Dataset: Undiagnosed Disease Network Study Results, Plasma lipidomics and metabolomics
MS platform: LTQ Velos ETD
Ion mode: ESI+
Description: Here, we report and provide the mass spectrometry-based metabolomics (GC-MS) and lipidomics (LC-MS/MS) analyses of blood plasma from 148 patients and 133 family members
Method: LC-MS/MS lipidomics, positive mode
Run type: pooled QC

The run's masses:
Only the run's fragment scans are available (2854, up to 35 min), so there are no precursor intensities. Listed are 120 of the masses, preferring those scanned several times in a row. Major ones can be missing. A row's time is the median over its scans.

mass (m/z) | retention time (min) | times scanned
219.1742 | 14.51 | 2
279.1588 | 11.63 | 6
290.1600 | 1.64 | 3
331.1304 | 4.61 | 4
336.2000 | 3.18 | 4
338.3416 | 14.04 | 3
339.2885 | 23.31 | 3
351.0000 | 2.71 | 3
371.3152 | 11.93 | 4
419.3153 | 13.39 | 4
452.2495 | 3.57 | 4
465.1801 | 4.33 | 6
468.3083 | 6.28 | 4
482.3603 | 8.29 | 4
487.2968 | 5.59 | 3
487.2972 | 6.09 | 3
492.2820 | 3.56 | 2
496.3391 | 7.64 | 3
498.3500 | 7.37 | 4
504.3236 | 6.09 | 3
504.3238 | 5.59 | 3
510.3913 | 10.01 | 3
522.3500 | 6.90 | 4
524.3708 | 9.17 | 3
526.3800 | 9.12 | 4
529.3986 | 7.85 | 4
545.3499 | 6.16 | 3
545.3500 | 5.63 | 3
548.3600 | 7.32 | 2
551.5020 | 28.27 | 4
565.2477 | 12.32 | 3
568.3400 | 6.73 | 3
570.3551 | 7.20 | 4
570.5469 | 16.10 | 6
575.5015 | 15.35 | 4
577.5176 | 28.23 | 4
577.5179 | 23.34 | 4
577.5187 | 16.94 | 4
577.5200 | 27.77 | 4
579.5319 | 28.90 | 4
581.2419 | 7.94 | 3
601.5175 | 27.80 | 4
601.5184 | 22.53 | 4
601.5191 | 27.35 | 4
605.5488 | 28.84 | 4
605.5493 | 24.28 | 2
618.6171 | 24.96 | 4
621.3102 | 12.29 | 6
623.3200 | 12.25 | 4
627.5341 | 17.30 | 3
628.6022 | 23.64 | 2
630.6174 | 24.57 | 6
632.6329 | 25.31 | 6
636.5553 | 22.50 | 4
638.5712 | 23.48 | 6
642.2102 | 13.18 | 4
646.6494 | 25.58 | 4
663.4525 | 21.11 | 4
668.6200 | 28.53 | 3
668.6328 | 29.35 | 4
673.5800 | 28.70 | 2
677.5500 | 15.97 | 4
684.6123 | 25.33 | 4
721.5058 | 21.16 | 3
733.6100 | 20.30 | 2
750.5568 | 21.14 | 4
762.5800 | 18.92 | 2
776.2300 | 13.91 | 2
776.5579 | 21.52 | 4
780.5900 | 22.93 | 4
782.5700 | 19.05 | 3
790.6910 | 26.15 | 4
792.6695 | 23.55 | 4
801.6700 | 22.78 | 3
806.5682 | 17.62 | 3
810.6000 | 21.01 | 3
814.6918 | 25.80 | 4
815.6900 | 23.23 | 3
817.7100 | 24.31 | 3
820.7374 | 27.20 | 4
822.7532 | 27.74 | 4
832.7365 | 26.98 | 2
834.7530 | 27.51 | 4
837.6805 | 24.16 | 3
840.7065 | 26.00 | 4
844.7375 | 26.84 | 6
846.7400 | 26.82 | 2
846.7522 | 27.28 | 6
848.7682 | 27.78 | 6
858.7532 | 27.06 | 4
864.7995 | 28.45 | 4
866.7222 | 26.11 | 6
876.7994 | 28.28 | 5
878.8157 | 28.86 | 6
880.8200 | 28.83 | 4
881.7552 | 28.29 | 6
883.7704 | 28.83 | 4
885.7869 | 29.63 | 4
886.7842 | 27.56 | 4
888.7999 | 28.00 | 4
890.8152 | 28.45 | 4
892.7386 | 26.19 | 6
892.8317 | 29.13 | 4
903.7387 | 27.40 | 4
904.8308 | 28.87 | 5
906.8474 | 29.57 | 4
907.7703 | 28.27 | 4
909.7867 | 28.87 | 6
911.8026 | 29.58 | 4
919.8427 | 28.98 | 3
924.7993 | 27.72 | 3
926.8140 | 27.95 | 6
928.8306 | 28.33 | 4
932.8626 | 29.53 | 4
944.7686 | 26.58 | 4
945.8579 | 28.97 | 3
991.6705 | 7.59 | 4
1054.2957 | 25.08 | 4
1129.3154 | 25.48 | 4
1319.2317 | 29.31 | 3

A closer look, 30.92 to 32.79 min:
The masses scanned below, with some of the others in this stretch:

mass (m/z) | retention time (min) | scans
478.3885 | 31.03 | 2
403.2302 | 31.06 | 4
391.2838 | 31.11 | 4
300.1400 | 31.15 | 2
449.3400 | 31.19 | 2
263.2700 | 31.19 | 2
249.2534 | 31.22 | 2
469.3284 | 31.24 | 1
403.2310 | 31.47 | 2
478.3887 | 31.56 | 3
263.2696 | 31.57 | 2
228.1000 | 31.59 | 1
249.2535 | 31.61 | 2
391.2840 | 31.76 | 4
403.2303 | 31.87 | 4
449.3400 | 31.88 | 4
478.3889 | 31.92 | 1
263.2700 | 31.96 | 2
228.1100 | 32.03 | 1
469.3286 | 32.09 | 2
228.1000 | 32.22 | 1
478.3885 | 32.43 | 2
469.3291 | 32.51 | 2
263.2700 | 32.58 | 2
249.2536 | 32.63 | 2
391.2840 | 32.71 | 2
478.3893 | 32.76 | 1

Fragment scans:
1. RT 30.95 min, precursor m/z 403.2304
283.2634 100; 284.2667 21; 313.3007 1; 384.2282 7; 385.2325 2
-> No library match. Formula candidates: C24H35O3S+ 0.10.

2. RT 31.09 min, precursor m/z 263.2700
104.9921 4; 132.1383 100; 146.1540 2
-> Best ion formula, uncertain: C14H35N2O2+.
Peak assignments: 132.1383 C7H18NO+

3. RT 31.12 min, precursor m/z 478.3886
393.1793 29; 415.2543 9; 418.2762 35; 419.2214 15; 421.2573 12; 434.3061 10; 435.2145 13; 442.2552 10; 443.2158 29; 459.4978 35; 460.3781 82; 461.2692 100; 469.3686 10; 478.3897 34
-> Best ion formula, uncertain: C29H52NO4+. Some main peaks are unassigned, so the spectrum may be mixed.

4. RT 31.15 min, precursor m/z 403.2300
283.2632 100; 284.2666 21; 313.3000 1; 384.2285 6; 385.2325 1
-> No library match. Formula candidates: C24H35O3S+ 0.29.

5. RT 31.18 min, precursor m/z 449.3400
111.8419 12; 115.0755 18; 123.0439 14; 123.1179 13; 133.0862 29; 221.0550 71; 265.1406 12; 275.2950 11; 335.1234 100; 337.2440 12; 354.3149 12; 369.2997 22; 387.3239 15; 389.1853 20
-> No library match. No confident formula. Small ions: 133.0862 C6H13O3+, 123.0439 C7H7O2+, 115.0755 C6H11O2+. Possible markers: 133.0862 (polyethylene glycol unit).

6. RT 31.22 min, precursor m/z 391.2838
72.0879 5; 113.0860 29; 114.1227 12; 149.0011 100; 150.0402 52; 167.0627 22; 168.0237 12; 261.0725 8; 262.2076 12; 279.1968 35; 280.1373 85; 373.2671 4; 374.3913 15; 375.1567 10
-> Best ion formula, uncertain: C24H39O4+. Some main peaks are unassigned, so the spectrum may be mixed.

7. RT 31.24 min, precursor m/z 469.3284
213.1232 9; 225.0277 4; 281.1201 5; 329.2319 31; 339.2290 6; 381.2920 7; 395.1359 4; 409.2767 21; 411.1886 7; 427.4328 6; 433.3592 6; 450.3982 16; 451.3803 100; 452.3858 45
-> Best ion formula, uncertain: C28H46NaO4+. Another ion of the same compound would help confirm this. Some main peaks are unassigned, so the spectrum may be mixed.

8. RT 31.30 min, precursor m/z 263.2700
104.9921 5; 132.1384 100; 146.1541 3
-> Best ion formula, uncertain: C14H35N2O2+.
Peak assignments: 132.1384 C7H18NO+

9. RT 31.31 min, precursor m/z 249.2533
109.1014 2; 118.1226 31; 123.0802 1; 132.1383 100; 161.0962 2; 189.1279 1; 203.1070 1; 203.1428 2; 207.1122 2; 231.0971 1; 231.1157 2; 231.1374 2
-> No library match. No confident formula. Small ions: 132.1383 C7H18NO+, 118.1226 C6H16NO+.

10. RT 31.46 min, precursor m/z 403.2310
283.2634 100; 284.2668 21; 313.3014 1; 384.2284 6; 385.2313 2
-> Best ion formula, uncertain: C20H35O8+. This scan alone may not settle the call.

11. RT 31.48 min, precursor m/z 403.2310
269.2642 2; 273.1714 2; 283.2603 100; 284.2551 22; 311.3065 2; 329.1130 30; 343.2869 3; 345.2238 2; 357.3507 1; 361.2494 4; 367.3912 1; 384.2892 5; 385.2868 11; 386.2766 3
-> Best ion formula, uncertain: C20H35O8+. This scan alone may not settle the call.

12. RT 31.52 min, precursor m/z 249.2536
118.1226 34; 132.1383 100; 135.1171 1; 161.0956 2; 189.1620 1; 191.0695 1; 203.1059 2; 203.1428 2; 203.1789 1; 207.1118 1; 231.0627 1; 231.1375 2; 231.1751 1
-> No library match. No confident formula. Small ions: 132.1383 C7H18NO+, 118.1226 C6H16NO+.

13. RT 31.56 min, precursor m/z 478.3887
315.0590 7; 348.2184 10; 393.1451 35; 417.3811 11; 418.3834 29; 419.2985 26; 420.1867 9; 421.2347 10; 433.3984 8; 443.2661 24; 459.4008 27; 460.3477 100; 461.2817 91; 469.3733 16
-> Best ion formula, uncertain: C29H52NO4+. This scan alone may not settle the call. Some main peaks are unassigned, so the spectrum may be mixed.

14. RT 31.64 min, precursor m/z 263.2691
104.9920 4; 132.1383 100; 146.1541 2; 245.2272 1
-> Best ion formula, uncertain: C14H35N2O2+.
Peak assignments: 132.1383 C7H18NO+

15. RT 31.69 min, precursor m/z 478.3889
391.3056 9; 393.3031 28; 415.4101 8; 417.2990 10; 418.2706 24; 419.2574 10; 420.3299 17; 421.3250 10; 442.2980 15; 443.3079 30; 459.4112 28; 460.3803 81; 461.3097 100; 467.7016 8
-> Best ion formula, uncertain: C29H52NO4+. Some main peaks are unassigned, so the spectrum may be mixed.

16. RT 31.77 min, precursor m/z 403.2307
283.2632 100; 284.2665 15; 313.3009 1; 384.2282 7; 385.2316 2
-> Best ion formula, uncertain: C20H35O8+. This scan alone may not settle the call.

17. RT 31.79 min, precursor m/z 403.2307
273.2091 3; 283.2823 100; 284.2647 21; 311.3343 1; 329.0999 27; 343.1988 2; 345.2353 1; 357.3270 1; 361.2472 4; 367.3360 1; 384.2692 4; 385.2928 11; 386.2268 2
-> Best ion formula, uncertain: C20H35O8+. This scan alone may not settle the call. Some main peaks are unassigned, so the spectrum may be mixed.

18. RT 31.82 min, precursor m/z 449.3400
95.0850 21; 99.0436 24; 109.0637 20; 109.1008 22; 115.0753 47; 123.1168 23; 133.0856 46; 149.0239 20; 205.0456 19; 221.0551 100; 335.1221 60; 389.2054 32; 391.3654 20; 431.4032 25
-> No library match. No confident formula. Small ions: 133.0856 C6H13O3+, 123.1168 C9H15+, 115.0753 C6H11O2+, 109.1008 C8H13+, 95.0850 C7H11+. Possible markers: 133.0856 (polyethylene glycol unit).

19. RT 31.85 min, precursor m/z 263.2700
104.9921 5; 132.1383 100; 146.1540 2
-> Best ion formula, uncertain: C14H35N2O2+.
Peak assignments: 132.1383 C7H18NO+

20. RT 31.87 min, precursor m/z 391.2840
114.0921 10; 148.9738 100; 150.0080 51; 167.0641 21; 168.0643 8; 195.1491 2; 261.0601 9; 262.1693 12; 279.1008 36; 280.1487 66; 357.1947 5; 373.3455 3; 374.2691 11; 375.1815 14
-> The ion is C24H39O4+. This scan alone may not settle the call. Some main peaks are unassigned, so the spectrum may be mixed.

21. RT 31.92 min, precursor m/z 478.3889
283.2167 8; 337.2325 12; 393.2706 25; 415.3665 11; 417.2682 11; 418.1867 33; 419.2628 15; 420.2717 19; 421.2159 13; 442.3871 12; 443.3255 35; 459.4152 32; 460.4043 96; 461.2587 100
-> Best ion formula, uncertain: C29H52NO4+. This scan alone may not settle the call. Some main peaks are unassigned, so the spectrum may be mixed.

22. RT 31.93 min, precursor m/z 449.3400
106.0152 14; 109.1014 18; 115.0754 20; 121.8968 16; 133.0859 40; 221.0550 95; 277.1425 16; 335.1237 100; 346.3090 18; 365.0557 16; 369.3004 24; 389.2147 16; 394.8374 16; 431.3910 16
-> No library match. No confident formula. Small ions: 133.0859 C6H13O3+, 115.0754 C6H11O2+, 109.1014 C8H13+. Possible markers: 133.0859 (polyethylene glycol unit).

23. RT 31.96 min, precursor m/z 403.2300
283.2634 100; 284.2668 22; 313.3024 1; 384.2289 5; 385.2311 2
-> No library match. Formula candidates: C24H35O3S+ 0.43.

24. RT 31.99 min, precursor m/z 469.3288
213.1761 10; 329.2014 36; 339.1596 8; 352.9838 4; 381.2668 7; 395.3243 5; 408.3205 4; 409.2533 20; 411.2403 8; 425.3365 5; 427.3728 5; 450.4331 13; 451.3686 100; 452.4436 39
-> Best ion formula, uncertain: C28H46NaO4+. Another ion of the same compound would help confirm this.

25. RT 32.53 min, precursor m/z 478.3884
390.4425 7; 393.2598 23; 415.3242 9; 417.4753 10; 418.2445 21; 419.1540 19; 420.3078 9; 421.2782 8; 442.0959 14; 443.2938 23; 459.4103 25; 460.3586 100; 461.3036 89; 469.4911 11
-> Best ion formula, uncertain: C29H52NO4+. This scan alone may not settle the call. Some main peaks are unassigned, so the spectrum may be mixed.

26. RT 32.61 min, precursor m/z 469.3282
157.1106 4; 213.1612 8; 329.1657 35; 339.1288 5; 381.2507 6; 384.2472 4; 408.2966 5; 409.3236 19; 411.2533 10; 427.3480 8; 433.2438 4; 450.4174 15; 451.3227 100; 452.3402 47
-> Best ion formula, uncertain: C28H46NaO4+. Another ion of the same compound would help confirm this.

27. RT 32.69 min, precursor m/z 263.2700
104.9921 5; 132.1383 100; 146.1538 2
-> Best ion formula, uncertain: C14H35N2O2+.
Peak assignments: 132.1383 C7H18NO+

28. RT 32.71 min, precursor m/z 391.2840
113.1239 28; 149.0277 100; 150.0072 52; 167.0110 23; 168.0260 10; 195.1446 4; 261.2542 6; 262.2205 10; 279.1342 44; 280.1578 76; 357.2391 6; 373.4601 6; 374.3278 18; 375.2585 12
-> Best ion formula, uncertain: C24H39O4+. Some main peaks are unassigned, so the spectrum may be mixed.

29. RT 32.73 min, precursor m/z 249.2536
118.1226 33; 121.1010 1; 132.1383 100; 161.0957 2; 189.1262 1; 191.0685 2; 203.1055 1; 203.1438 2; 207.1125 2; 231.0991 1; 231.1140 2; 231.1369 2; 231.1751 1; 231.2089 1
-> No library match. No confident formula. Small ions: 132.1383 C7H18NO+, 118.1226 C6H16NO+.

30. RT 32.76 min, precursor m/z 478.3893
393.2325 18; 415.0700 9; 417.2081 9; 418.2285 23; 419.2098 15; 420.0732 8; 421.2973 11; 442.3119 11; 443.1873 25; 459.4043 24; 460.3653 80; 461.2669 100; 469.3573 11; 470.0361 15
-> Best ion formula, uncertain: C29H52NO4+. This scan alone may not settle the call. Some main peaks are unassigned, so the spectrum may be mixed.

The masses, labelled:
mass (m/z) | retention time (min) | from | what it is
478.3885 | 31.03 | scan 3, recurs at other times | tentatively C29H52NO4+ (the spectrum may be mixed) (perhaps background, or a peak's tail)
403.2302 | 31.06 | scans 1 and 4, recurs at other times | unknown (perhaps background, or a peak's tail)
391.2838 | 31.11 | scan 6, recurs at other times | tentatively C24H39O4+ (the spectrum may be mixed) (perhaps background, or a peak's tail)
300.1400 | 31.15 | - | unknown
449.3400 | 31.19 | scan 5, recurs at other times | unknown (perhaps background, or a peak's tail)
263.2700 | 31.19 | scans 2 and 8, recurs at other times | tentatively C14H35N2O2+ (perhaps background, or a peak's tail)
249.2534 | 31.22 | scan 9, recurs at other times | unknown (perhaps background, or a peak's tail)
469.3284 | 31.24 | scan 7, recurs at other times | tentatively C28H46NaO4+ (the spectrum may be mixed) (perhaps background, or a peak's tail)
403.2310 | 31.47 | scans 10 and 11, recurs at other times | tentatively C20H35O8+ (perhaps background, or a peak's tail)
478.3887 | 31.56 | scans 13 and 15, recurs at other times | tentatively C29H52NO4+ (the spectrum may be mixed) (perhaps background, or a peak's tail)
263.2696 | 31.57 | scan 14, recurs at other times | tentatively C14H35N2O2+ (perhaps background, or a peak's tail)
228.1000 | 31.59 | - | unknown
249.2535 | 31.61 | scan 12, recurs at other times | unknown (perhaps background, or a peak's tail)
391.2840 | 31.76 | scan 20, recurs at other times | probably C24H39O4+ (the spectrum may be mixed) (perhaps background, or a peak's tail)
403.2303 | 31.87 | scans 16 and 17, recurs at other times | tentatively C20H35O8+ (perhaps background, or a peak's tail)
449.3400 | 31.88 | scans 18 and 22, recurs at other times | unknown (perhaps background, or a peak's tail)
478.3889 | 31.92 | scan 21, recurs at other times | tentatively C29H52NO4+ (the spectrum may be mixed) (perhaps background, or a peak's tail)
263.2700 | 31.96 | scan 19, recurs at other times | tentatively C14H35N2O2+ (perhaps background, or a peak's tail)
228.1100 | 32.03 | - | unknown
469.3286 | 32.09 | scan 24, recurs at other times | tentatively C28H46NaO4+ (perhaps background, or a peak's tail)
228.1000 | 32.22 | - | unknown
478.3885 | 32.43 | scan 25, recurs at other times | tentatively C29H52NO4+ (the spectrum may be mixed) (perhaps background, or a peak's tail)
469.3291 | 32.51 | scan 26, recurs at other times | tentatively C28H46NaO4+ (perhaps background, or a peak's tail)
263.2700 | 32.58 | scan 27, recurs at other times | tentatively C14H35N2O2+ (perhaps background, or a peak's tail)
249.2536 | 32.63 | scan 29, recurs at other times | unknown (perhaps background, or a peak's tail)
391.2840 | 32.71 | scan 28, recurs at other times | tentatively C24H39O4+ (the spectrum may be mixed) (perhaps background, or a peak's tail)
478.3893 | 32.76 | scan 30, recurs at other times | tentatively C29H52NO4+ (the spectrum may be mixed) (perhaps background, or a peak's tail)